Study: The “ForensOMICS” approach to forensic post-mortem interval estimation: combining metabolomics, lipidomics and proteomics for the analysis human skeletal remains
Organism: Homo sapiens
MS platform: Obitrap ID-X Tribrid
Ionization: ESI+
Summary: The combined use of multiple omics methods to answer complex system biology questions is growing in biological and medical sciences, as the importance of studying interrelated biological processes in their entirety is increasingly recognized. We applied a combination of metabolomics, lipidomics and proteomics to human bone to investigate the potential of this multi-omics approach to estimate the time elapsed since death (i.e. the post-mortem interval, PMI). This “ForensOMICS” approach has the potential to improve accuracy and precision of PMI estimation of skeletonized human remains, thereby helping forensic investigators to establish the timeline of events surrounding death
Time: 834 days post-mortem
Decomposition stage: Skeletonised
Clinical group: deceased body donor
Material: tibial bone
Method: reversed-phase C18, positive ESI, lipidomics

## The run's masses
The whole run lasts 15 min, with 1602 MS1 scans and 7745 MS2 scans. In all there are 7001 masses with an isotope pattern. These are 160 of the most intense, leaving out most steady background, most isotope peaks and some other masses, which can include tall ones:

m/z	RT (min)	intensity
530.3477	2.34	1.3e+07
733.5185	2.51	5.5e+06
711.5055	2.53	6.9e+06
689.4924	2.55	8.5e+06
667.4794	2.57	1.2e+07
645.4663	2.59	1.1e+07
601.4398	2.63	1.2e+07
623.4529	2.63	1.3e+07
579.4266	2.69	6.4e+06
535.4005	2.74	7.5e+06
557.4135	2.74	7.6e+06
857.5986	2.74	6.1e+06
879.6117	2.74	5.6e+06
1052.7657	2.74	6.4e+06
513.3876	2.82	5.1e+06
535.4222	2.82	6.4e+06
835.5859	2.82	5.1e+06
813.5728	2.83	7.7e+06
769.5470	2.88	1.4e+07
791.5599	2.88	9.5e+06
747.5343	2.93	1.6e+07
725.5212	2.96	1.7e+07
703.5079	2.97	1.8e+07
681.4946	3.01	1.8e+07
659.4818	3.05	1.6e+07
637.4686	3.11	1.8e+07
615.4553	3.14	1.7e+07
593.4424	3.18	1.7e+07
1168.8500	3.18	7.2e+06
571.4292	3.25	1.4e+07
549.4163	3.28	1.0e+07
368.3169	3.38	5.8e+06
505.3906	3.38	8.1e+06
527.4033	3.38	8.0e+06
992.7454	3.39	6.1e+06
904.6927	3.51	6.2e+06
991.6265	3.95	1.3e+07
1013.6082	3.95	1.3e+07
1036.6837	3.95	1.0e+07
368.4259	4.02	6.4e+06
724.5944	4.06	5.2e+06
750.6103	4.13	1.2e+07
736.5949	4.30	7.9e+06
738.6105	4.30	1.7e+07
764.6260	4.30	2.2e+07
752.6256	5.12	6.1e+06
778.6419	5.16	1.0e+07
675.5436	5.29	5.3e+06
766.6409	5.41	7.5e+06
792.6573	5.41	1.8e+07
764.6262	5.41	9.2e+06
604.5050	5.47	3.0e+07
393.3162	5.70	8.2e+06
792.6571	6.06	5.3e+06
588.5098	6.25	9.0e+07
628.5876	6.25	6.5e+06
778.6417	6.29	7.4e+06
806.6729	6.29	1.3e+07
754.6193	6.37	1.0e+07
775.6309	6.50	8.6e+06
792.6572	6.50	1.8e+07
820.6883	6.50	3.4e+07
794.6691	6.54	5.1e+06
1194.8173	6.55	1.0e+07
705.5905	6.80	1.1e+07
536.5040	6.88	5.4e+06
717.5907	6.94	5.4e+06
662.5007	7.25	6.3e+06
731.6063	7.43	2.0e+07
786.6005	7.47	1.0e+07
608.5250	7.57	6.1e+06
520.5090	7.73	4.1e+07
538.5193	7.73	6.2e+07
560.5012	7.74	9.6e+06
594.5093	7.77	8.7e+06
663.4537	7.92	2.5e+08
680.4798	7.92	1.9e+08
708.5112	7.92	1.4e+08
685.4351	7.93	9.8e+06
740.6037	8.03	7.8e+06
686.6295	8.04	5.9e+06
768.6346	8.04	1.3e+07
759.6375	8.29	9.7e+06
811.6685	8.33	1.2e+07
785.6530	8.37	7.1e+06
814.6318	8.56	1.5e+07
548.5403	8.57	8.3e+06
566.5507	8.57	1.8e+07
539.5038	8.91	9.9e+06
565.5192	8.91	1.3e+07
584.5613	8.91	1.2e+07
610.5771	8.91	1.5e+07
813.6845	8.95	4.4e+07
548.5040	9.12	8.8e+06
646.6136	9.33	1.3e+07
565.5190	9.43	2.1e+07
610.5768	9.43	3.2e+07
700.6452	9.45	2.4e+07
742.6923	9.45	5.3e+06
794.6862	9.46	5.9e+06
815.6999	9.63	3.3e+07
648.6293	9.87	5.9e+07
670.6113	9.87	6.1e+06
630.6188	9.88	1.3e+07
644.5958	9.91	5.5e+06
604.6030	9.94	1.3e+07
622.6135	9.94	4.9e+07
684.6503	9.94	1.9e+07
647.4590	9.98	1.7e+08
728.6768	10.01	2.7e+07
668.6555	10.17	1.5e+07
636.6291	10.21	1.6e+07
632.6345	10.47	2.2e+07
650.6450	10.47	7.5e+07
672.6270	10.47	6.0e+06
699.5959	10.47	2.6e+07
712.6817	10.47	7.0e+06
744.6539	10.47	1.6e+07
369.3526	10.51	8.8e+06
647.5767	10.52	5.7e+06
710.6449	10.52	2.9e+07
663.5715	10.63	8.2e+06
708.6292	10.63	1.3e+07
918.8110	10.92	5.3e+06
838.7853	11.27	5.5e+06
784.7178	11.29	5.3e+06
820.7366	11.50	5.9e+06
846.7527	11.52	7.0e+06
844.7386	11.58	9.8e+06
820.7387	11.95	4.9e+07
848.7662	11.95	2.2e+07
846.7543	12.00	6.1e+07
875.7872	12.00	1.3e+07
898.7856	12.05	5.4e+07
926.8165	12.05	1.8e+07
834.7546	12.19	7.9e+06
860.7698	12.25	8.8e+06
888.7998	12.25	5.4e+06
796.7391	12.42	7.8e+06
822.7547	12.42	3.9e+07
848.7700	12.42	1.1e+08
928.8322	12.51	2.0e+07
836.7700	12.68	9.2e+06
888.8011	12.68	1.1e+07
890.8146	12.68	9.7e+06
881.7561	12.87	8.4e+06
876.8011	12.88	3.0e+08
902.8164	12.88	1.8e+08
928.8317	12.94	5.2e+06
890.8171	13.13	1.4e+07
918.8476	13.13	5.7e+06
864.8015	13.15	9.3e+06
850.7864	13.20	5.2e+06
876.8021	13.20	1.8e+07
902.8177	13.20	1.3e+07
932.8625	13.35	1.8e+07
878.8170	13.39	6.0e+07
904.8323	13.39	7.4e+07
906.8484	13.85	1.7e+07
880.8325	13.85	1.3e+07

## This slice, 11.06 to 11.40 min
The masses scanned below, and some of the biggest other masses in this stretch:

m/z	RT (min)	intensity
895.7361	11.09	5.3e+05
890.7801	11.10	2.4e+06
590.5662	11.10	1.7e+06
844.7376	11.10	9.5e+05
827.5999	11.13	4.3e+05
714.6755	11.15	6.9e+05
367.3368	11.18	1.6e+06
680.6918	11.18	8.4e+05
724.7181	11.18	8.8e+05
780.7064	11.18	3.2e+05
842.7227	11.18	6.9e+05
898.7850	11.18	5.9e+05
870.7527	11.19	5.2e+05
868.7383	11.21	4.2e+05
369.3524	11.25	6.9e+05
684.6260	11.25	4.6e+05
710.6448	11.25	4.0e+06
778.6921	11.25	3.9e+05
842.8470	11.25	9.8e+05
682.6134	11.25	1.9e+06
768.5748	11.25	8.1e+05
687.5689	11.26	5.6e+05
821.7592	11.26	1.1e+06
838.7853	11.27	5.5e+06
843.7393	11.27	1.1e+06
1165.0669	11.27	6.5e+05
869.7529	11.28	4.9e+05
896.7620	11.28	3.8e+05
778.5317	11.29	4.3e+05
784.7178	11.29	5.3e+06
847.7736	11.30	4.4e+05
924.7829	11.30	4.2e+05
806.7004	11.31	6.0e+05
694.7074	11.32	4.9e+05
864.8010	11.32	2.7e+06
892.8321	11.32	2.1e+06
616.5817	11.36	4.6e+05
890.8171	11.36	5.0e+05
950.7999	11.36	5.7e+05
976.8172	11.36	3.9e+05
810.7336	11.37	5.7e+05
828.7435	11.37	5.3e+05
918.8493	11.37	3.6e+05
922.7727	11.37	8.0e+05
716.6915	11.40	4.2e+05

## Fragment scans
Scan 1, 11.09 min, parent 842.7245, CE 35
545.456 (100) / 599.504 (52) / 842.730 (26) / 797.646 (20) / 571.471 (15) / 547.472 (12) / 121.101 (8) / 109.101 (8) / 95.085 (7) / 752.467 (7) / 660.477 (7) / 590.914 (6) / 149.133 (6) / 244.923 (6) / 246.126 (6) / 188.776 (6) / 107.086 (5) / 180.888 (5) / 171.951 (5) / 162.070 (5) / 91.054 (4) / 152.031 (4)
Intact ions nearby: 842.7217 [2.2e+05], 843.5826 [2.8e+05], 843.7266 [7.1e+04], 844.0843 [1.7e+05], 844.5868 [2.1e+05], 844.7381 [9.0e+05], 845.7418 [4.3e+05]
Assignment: Lipid: TG 50:5 (C53H92O6, [M+NH4]+). Only the total of carbons and double bonds is known.
Fragment ions:
842.730 precursor
599.504 C39H67O4+
571.471 C37H63O4+
547.472 C35H63O4+
545.456 C35H61O4+
149.133 C11H17+
121.101 C9H13+
109.101 C8H13+
107.086 C8H11+
95.085 C7H11+
91.054 C7H7+

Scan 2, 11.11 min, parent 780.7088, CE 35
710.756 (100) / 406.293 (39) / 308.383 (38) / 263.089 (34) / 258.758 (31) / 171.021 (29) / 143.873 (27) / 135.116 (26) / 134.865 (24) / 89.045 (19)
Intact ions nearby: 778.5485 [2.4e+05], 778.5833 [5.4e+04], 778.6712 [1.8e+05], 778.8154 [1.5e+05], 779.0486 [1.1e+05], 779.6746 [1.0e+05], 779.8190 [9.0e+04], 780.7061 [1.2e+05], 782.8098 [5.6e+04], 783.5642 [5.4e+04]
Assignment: Tentative composition C48H94NO6+.

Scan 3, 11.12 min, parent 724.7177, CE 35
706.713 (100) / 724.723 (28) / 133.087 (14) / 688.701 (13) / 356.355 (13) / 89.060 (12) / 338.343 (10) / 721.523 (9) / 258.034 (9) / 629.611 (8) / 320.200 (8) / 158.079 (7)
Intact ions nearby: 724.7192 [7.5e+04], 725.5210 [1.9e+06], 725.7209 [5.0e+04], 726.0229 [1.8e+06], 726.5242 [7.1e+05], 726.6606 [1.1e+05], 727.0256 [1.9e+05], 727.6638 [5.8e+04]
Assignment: Tentative composition C46H94NO4+. A better scan would help confirm this.

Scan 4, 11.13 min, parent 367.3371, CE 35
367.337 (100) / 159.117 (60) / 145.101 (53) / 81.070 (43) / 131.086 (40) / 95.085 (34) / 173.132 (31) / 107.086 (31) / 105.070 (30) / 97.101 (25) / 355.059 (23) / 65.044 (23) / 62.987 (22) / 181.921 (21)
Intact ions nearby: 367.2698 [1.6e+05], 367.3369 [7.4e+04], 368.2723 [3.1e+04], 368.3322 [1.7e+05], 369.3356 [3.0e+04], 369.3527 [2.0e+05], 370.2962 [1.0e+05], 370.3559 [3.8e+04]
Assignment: Tentative composition C27H43+. A better scan would help confirm this. (p = 0.89) The spectrum may be mixed.
Fragment ions:
367.337 precursor
173.132 C13H17+
159.117 C12H15+
145.101 C11H13+
131.086 C10H11+
107.086 C8H11+
105.070 C8H9+
97.101 C7H13+
95.085 C7H11+
81.070 C6H9+

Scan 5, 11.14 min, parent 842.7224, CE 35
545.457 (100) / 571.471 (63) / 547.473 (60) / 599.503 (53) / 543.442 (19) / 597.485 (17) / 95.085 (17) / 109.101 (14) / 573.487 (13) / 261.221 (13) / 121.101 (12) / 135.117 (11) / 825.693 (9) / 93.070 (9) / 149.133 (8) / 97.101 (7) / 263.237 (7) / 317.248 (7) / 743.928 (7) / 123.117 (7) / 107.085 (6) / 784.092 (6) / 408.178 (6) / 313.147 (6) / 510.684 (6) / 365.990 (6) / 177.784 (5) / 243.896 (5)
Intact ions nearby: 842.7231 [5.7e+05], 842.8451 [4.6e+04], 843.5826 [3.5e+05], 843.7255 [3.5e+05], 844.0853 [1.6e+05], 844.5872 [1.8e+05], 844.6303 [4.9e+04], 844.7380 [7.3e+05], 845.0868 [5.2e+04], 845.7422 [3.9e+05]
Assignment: triacylglycerol; TG 50:5; C53H92O6; [M+NH4]+. Sum composition; the individual chains are not resolved.
Fragment ions:
825.693 C53H93O6+
599.503 C39H67O4+
597.485 C39H65O4+
573.487 C37H65O4+
571.471 C37H63O4+
547.473 C35H63O4+
545.457 C35H61O4+
317.248 C21H33O2+
263.237 C18H31O+
261.221 C18H29O+
149.133 C11H17+
135.117 C10H15+
123.117 C9H15+
121.101 C9H13+
109.101 C8H13+
107.085 C8H11+
97.101 C7H13+
95.085 C7H11+
93.070 C7H9+

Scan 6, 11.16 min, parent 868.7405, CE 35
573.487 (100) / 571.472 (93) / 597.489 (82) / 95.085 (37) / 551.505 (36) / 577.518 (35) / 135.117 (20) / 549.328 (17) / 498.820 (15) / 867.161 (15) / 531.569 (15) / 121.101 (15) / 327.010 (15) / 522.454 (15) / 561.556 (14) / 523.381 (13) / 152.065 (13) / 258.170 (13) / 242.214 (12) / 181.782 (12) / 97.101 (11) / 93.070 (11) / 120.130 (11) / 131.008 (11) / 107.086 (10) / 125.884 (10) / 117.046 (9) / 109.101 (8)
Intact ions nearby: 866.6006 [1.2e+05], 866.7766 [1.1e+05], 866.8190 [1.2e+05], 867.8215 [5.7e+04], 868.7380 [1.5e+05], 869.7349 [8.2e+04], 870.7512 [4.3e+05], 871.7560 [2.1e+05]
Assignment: The ion is C55H98NO6+. (p = 0.97). Likely class: Glycerolipids.
Fragment ions:
597.489 C39H65O4+
577.518 C37H69O4+
573.487 C37H65O4+
571.472 C37H63O4+
258.170 C13H24NO4+
135.117 C10H15+
121.101 C9H13+
109.101 C8H13+
107.086 C8H11+
97.101 C7H13+
95.085 C7H11+
93.070 C7H9+

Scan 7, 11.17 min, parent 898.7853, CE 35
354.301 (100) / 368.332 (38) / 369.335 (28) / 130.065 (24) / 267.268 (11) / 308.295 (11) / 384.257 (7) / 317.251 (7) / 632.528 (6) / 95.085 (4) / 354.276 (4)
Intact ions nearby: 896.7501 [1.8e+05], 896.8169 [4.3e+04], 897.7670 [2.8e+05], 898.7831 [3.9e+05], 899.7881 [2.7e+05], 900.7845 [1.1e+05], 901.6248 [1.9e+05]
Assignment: The ion is C57H104NO6+. This ion alone may not settle the call. (p = 0.92).
Fragment ions:
369.335 C23H45O3+
368.332 C26H42N+
354.301 C21H40NO3+
308.295 C20H38NO+
267.268 C18H35O+
130.065 C9H8N+
95.085 C7H11+

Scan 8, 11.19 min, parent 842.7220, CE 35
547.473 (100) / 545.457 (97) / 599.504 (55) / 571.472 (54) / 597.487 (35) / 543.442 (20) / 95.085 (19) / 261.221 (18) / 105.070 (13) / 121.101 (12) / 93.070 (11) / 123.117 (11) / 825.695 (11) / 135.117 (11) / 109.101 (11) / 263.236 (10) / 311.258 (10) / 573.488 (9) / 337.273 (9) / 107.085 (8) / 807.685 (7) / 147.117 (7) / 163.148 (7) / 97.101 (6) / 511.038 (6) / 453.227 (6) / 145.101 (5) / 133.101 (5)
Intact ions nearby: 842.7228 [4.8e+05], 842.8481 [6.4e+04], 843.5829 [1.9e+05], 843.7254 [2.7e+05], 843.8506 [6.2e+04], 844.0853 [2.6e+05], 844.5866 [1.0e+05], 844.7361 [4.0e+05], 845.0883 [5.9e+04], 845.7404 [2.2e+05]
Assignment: triacylglycerol; TG 50:5; C53H92O6; [M+NH4]+.
Fragment ions:
825.695 C53H93O6+
807.685 C53H91O5+
599.504 C39H67O4+
597.487 C39H65O4+
573.488 C37H65O4+
571.472 C37H63O4+
547.473 C35H63O4+
545.457 C35H61O4+
543.442 C35H59O4+
337.273 C21H37O3+
311.258 C19H35O3+
263.236 C18H31O+
261.221 C18H29O+
163.148 C12H19+
147.117 C11H15+
145.101 C11H13+
135.117 C10H15+
123.117 C9H15+
121.101 C9H13+
109.101 C8H13+
107.085 C8H11+
105.070 C8H9+
97.101 C7H13+
95.085 C7H11+
93.070 C7H9+

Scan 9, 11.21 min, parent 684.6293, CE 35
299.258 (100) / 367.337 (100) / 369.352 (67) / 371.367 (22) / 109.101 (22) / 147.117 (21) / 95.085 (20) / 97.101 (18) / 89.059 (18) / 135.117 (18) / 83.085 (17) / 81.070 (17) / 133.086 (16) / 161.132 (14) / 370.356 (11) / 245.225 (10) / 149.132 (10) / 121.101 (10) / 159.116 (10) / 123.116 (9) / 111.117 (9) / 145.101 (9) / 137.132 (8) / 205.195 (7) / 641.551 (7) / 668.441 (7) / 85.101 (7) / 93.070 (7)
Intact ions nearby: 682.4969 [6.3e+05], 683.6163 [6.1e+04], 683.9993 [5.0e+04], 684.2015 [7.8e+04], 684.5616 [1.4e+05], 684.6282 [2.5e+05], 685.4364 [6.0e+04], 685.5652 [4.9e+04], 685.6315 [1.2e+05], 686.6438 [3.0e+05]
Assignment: Tentative composition C45H82NO3+. (p = 0.58) The spectrum may be mixed.
Fragment ions:
371.367 C27H47+
369.352 C27H45+
367.337 C27H43+
299.258 C18H35O3+
245.225 C18H29+
205.195 C15H25+
161.132 C12H17+
159.116 C12H15+
149.132 C11H17+
147.117 C11H15+
145.101 C11H13+
137.132 C10H17+
135.117 C10H15+
123.116 C9H15+
121.101 C9H13+
111.117 C8H15+
109.101 C8H13+
97.101 C7H13+
95.085 C7H11+
93.070 C7H9+
85.101 C6H13+
83.085 C6H11+
81.070 C6H9+

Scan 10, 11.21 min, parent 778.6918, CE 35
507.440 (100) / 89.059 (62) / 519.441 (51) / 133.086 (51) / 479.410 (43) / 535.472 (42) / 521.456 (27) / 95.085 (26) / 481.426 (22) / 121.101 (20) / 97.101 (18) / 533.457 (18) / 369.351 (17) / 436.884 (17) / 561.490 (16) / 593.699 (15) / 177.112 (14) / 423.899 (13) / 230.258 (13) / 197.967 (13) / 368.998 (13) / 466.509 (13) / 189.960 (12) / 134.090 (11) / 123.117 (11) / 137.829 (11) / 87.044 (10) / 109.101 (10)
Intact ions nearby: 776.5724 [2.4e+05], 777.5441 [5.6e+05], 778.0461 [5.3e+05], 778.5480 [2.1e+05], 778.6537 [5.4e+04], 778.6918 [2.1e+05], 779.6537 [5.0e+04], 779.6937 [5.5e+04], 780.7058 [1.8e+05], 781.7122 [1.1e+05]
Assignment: Ion C48H92NO6+, likely [M+NH4]+ of C48H88O6; structure open. (p = 0.93). Likely class: Glycerolipids.
Fragment ions:
535.472 C34H63O4+
533.457 C34H61O4+
521.456 C33H61O4+
519.441 C33H59O4+
507.440 C32H59O4+
481.426 C30H57O4+
479.410 C30H55O4+
369.351 C27H45+
123.117 C9H15+
121.101 C9H13+
109.101 C8H13+
97.101 C7H13+
95.085 C7H11+
87.044 C4H7O2+

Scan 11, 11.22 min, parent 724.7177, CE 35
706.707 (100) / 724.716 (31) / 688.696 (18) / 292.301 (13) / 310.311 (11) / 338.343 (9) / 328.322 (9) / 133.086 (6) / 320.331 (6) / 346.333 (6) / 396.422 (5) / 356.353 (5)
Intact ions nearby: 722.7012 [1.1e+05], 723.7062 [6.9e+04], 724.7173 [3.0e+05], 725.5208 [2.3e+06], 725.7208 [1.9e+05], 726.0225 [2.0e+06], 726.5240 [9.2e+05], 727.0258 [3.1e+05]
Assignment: Ion C46H94NO4+, likely [M+H]+ of C46H93NO4; structure open. (p = 0.95). Likely class: Sphingolipids.
Fragment ions:
724.716 precursor
706.707 C46H92NO3+
688.696 C46H90NO2+
356.353 C22H46NO2+
328.322 C20H42NO2+
320.331 C22H42N+
310.311 C20H40NO+
292.301 C20H38N+

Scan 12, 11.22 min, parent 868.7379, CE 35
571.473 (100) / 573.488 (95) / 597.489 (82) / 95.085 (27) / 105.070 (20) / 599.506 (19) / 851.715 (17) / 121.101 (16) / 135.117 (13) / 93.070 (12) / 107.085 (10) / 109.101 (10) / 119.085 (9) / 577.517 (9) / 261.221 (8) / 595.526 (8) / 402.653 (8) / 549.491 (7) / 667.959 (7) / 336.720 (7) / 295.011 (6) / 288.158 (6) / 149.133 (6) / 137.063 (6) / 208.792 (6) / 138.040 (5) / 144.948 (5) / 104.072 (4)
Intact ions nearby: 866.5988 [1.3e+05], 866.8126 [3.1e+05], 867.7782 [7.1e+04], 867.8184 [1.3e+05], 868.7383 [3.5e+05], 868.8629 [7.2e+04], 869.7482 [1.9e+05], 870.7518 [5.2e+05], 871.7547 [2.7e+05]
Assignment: Lipid: TG 52:6 (C55H94O6, [M+NH4]+).
Fragment ions:
597.489 C39H65O4+
577.517 C37H69O4+
573.488 C37H65O4+
571.473 C37H63O4+
288.158 C17H22NO3+
261.221 C18H29O+
149.133 C11H17+
138.040 C3H8NO5+
135.117 C10H15+
121.101 C9H13+
119.085 C9H11+
109.101 C8H13+
107.085 C8H11+
105.070 C8H9+
95.085 C7H11+
93.070 C7H9+

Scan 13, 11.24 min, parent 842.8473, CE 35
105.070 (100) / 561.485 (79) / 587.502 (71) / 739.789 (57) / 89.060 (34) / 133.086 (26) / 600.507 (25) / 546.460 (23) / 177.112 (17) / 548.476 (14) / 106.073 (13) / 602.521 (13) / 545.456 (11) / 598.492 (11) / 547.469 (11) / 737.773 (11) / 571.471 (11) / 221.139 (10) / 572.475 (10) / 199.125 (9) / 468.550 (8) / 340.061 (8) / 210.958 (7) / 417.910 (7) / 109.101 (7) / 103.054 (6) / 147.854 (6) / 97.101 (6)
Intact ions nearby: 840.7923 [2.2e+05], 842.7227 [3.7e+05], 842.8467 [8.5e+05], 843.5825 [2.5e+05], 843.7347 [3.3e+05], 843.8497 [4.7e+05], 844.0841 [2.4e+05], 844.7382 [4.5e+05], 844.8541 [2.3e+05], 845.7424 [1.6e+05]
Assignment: By mass alone: 109.101 C8H13+, 105.070 C8H9+, 103.054 C8H7+, 97.101 C7H13+, 89.060 C4H9O2+. No confident formula. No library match.

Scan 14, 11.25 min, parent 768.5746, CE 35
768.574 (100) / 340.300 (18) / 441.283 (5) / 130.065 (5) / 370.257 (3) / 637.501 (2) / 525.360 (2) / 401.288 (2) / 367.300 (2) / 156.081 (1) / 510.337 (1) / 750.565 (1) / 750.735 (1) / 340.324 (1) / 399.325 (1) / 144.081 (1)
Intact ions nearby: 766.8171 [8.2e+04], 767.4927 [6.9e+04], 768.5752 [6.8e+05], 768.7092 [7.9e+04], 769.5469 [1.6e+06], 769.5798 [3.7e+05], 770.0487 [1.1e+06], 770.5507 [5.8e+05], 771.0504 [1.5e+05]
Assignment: By mass alone: 156.081 C11H10N+, 130.065 C9H8N+. No confident formula. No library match.

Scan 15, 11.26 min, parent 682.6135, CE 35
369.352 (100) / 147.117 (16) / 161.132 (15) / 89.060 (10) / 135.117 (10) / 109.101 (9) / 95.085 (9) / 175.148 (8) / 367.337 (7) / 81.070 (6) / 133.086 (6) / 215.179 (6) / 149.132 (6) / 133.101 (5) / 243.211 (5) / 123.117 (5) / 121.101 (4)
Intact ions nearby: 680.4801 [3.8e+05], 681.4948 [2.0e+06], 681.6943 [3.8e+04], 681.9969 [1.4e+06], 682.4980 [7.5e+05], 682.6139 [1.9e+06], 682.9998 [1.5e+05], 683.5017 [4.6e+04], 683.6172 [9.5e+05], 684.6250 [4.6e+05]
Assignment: Likely the lipid CE 18:2;O (C45H76O3, [M+NH4]+). (p = 0.85) The spectrum may be mixed.
Fragment ions:
369.352 C27H45+
367.337 C27H43+
243.211 C18H27+
215.179 C16H23+
175.148 C13H19+
161.132 C12H17+
149.132 C11H17+
147.117 C11H15+
135.117 C10H15+
123.117 C9H15+
121.101 C9H13+
109.101 C8H13+
95.085 C7H11+
81.070 C6H9+

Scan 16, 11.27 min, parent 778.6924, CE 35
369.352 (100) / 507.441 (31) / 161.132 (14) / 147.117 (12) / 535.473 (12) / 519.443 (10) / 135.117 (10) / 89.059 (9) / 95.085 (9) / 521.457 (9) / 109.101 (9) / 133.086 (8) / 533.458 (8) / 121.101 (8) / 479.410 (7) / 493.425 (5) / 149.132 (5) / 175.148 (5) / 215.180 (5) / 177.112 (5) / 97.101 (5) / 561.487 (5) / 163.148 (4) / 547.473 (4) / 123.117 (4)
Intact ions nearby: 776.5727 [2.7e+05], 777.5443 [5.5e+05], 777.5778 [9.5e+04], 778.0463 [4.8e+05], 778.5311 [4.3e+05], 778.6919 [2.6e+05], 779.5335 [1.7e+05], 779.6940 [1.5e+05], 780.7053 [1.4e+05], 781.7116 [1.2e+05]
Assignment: Ion C48H92NO6+, likely [M+NH4]+ of C48H88O6; structure open. (p = 0.91) Likely class: Glycerolipids. The spectrum may be mixed.
Fragment ions:
561.487 C36H65O4+
547.473 C35H63O4+
535.473 C34H63O4+
521.457 C33H61O4+
507.441 C32H59O4+
493.425 C31H57O4+
479.410 C30H55O4+
369.352 C27H45+
215.180 C16H23+
175.148 C13H19+
163.148 C12H19+
161.132 C12H17+
149.132 C11H17+
147.117 C11H15+
135.117 C10H15+
123.117 C9H15+
121.101 C9H13+
109.101 C8H13+
97.101 C7H13+
95.085 C7H11+

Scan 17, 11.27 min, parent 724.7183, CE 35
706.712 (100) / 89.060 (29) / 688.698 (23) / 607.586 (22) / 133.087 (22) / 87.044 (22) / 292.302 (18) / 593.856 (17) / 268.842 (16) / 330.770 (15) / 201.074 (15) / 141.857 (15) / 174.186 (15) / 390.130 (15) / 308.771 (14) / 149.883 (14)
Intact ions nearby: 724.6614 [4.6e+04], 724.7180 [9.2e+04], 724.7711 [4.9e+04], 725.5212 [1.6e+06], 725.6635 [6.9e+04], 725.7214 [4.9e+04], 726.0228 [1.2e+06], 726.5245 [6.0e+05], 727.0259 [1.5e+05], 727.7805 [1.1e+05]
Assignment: Tentative composition C46H94NO4+. The spectrum may be mixed.

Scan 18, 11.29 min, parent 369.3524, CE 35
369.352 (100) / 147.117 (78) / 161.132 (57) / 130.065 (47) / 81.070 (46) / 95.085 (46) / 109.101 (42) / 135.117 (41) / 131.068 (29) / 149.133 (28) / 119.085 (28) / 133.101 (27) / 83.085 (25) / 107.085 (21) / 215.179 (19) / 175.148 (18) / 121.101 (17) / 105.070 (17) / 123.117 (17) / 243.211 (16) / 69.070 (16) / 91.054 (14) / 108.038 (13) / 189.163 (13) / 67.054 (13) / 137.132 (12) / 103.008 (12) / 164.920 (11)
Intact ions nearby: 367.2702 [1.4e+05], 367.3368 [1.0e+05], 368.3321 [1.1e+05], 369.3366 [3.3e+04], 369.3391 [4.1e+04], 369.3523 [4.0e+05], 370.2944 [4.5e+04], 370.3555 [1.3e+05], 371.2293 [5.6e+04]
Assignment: The ion is C27H45+. (p = 1.00). Likely class: Steroids and steroid derivatives.
Fragment ions:
369.352 precursor
243.211 C18H27+
215.179 C16H23+
189.163 C14H21+
175.148 C13H19+
161.132 C12H17+
149.133 C11H17+
147.117 C11H15+
137.132 C10H17+
135.117 C10H15+
123.117 C9H15+
121.101 C9H13+
119.085 C9H11+
109.101 C8H13+
107.085 C8H11+
105.070 C8H9+
95.085 C7H11+
91.054 C7H7+
83.085 C6H11+
81.070 C6H9+
69.070 C5H9+
67.054 C5H7+

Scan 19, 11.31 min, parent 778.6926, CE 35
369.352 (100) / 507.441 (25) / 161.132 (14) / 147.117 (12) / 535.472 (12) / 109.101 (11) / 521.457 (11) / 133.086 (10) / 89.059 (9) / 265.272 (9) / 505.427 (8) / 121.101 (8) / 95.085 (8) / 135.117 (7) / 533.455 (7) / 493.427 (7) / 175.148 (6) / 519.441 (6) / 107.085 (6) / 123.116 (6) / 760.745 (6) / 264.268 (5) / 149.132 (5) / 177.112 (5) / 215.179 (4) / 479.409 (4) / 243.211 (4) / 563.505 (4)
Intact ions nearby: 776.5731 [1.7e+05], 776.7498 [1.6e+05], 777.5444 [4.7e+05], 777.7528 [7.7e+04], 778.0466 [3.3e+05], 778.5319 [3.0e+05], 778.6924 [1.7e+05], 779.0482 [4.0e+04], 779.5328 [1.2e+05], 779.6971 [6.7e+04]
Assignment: Ion C48H92NO6+, likely [M+NH4]+ of C48H88O6; structure open. (p = 0.92). Likely class: Glycerolipids.
Fragment ions:
535.472 C34H63O4+
533.455 C34H61O4+
521.457 C33H61O4+
519.441 C33H59O4+
507.441 C32H59O4+
493.427 C31H57O4+
479.409 C30H55O4+
369.352 C27H45+
264.268 C18H34N+
243.211 C18H27+
215.179 C16H23+
175.148 C13H19+
161.132 C12H17+
149.132 C11H17+
147.117 C11H15+
135.117 C10H15+
123.116 C9H15+
121.101 C9H13+
109.101 C8H13+
107.085 C8H11+
95.085 C7H11+

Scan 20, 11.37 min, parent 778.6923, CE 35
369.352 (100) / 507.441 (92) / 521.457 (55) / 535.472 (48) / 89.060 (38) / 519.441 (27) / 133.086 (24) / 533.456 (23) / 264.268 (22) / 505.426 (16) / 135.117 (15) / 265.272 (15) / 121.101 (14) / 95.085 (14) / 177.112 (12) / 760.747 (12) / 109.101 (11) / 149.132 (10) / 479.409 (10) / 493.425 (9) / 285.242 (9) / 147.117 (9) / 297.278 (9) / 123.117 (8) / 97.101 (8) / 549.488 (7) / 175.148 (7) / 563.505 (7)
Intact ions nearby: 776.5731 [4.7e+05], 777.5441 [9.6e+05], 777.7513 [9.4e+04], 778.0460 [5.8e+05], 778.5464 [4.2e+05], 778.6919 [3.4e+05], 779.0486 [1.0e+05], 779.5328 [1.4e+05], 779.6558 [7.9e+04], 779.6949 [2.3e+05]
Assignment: The ion is C48H92NO6+. (p = 0.99). Likely class: Glycerolipids.
Fragment ions:
549.488 C35H65O4+
535.472 C34H63O4+
533.456 C34H61O4+
521.457 C33H61O4+
519.441 C33H59O4+
507.441 C32H59O4+
505.426 C32H57O4+
493.425 C31H57O4+
479.409 C30H55O4+
369.352 C27H45+
297.278 C19H37O2+
285.242 C17H33O3+
264.268 C18H34N+
175.148 C13H19+
149.132 C11H17+
147.117 C11H15+
135.117 C10H15+
123.117 C9H15+
121.101 C9H13+
109.101 C8H13+
97.101 C7H13+
95.085 C7H11+

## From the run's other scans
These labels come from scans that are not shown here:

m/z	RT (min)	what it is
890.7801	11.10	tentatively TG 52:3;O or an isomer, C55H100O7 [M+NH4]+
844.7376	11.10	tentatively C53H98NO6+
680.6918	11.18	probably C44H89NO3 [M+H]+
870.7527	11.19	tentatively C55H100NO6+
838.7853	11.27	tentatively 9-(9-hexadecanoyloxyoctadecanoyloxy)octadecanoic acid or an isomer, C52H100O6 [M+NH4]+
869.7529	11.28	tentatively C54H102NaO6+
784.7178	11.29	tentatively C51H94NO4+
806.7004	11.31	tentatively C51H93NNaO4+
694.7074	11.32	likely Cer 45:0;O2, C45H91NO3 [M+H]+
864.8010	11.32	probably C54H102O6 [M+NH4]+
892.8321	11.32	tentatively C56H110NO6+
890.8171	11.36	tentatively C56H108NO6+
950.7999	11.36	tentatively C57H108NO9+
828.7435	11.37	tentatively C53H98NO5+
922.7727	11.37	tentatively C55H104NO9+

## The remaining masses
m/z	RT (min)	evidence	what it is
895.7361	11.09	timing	probably [M+Na]+ of the molecule that gives 890.7801 (tentatively TG 52:3;O or an isomer)
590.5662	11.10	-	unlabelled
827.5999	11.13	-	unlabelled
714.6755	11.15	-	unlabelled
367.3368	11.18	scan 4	tentatively C27H43+ (the spectrum may be mixed)
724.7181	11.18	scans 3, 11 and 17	probably C46H93NO4 [M+H]+
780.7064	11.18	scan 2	tentatively C48H94NO6+
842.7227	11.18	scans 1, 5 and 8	TG 50:5, C53H92O6 [M+NH4]+
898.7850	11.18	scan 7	probably C57H104NO6+
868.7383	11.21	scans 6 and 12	TG 52:6, C55H94O6 [M+NH4]+
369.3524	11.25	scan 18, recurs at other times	C27H45+ (perhaps background, or a peak's tail)
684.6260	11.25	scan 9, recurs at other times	tentatively C45H82NO3+ (the spectrum may be mixed) (perhaps background, or a peak's tail)
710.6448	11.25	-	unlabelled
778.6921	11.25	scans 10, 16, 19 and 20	probably C48H88O6 [M+NH4]+
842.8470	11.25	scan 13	unlabelled
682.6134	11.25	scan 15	likely CE 18:2;O, C45H76O3 [M+NH4]+ (the spectrum may be mixed)
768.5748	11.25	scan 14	unlabelled
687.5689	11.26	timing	probably [M+Na]+ of the molecule that gives 682.6134 (likely CE 18:2;O)
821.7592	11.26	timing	probably [M+H]+ of the molecule that gives 838.7853 (C52H100O6)
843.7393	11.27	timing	probably [M+Na]+ of the molecule that gives 838.7853 (C52H100O6)
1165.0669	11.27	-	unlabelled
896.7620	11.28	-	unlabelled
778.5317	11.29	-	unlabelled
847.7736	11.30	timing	probably [M+H]+ of the molecule that gives 864.8010 (C54H102O6)
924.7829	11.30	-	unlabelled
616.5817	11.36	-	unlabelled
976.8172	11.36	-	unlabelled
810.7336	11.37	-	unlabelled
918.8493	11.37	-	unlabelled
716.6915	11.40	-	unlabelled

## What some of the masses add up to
- At 11.10 min, 2 masses probably come from one molecule, tentatively TG 52:3;O or an isomer (C55H100O7): 890.7801 [M+NH4]+ and 895.7361 [M+Na]+.
- At 11.25 min, 2 masses probably come from one molecule, likely CE 18:2;O (C45H76O3): 682.6134 [M+NH4]+ and 687.5689 [M+Na]+.
- At 11.27 min, 3 masses probably come from one molecule, tentatively 9-(9-hexadecanoyloxyoctadecanoyloxy)octadecanoic acid or an isomer (C52H100O6): 838.7853 [M+NH4]+, 821.7592 [M+H]+ and 843.7393 [M+Na]+.
- At 11.32 min, 2 masses probably come from one molecule, C54H102O6: 864.8010 [M+NH4]+ and 847.7736 [M+H]+.